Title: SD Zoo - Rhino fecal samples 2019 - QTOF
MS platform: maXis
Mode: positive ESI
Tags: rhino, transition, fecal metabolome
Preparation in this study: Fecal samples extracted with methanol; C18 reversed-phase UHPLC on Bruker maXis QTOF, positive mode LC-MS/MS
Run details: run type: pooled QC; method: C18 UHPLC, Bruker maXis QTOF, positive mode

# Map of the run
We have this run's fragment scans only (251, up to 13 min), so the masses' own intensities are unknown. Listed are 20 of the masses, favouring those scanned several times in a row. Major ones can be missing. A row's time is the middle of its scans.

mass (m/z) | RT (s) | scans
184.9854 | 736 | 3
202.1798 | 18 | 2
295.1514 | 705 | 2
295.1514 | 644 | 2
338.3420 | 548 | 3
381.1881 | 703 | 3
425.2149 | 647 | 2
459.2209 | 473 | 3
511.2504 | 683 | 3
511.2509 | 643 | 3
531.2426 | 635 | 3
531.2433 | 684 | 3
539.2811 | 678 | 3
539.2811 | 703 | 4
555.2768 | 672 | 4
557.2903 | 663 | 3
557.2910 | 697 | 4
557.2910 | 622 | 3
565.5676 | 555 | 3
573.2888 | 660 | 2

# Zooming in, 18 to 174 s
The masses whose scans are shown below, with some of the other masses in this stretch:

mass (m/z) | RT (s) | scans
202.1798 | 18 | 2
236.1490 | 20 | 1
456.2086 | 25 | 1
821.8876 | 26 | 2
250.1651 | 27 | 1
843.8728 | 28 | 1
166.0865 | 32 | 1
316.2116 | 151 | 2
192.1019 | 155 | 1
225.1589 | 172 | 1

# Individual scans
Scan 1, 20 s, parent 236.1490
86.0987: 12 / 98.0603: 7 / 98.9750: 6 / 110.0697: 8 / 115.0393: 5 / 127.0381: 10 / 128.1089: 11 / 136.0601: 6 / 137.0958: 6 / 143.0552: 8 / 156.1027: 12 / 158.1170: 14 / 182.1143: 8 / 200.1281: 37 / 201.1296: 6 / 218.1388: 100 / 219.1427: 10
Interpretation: Assigned product ions: 218.1388 C10H20NO4+, 200.1281 C10H18NO3+. Ion C10H22NO5+, likely [M+H]+ of C10H21NO5; structure open. Estimated probability 0.93.

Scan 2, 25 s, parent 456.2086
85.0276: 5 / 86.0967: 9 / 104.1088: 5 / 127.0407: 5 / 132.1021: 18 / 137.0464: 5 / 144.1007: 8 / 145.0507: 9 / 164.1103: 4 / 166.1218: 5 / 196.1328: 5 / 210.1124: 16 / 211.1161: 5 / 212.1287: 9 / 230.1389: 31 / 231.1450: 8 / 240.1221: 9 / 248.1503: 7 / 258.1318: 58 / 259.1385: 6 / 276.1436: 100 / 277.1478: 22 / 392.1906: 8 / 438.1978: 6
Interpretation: Assigned product ions: 276.1436 C12H22NO6+, 230.1389 C11H20NO4+. Ion C18H34NO12+, likely [M+H]+ of C18H33NO12; structure open. Estimated probability 0.98.
Ranked candidates for C18H33NO12 [M+H]+: CC(C)CC(NCC1(O)OCC(O)C(OC2OC(CO)C(O)C(O)C2O)C1O)C(=O)O 23% | CC(C)CC(NCC1(O)OC(CO)C(OC2OC(CO)C(O)C(O)C2O)C1O)C(=O)O 13% | something else 64%

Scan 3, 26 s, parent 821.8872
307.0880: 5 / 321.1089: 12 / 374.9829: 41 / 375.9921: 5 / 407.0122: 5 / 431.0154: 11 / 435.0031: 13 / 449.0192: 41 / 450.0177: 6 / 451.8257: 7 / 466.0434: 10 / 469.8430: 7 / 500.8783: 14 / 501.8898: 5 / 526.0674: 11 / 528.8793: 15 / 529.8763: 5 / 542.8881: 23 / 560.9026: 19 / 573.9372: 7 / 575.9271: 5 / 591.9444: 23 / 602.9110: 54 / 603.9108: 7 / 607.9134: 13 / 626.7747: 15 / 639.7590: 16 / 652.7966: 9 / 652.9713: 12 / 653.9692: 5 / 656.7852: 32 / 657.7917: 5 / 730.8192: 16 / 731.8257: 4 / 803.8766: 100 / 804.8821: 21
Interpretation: Formula C19H26I3N3O9, ion [M+H]+. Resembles Iohexol (c1(I)c(C(=O)NCC(O)CO)c(I)c(C(=O)NCC(O)CO)c(I)c1N(CC(O)CO)C(C)=O) but not peak for peak; possibly an isomer. (Benzene and substituted derivatives)

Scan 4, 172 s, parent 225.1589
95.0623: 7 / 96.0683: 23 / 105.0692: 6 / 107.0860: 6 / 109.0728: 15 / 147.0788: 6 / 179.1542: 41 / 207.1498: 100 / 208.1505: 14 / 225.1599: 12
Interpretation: Ion C12H21N2O2+, likely [M+H]+ of C12H20N2O2; structure open. Estimated probability 0.99. Likely class: Fatty Acyls.
Ranked candidates for C12H20N2O2 [M+H]+: 8-(1-methylimidazol-2-yl)octanoic acid, Cn1ccnc1CCCCCCCC(=O)O 50% | something else 50%

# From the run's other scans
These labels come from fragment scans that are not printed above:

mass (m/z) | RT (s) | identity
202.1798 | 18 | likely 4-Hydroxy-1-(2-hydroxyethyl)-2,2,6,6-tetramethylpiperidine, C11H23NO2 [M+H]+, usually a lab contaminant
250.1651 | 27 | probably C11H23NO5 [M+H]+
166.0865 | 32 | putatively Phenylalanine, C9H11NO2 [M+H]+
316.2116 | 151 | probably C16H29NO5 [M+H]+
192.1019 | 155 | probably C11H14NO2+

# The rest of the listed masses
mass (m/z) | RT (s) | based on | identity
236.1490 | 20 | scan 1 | probably C10H21NO5 [M+H]+
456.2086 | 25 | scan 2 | probably C18H33NO12 [M+H]+
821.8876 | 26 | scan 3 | tentatively Iohexol or an isomer, C19H26I3N3O9 [M+H]+
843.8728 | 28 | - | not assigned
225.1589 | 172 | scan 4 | probably C12H20N2O2 [M+H]+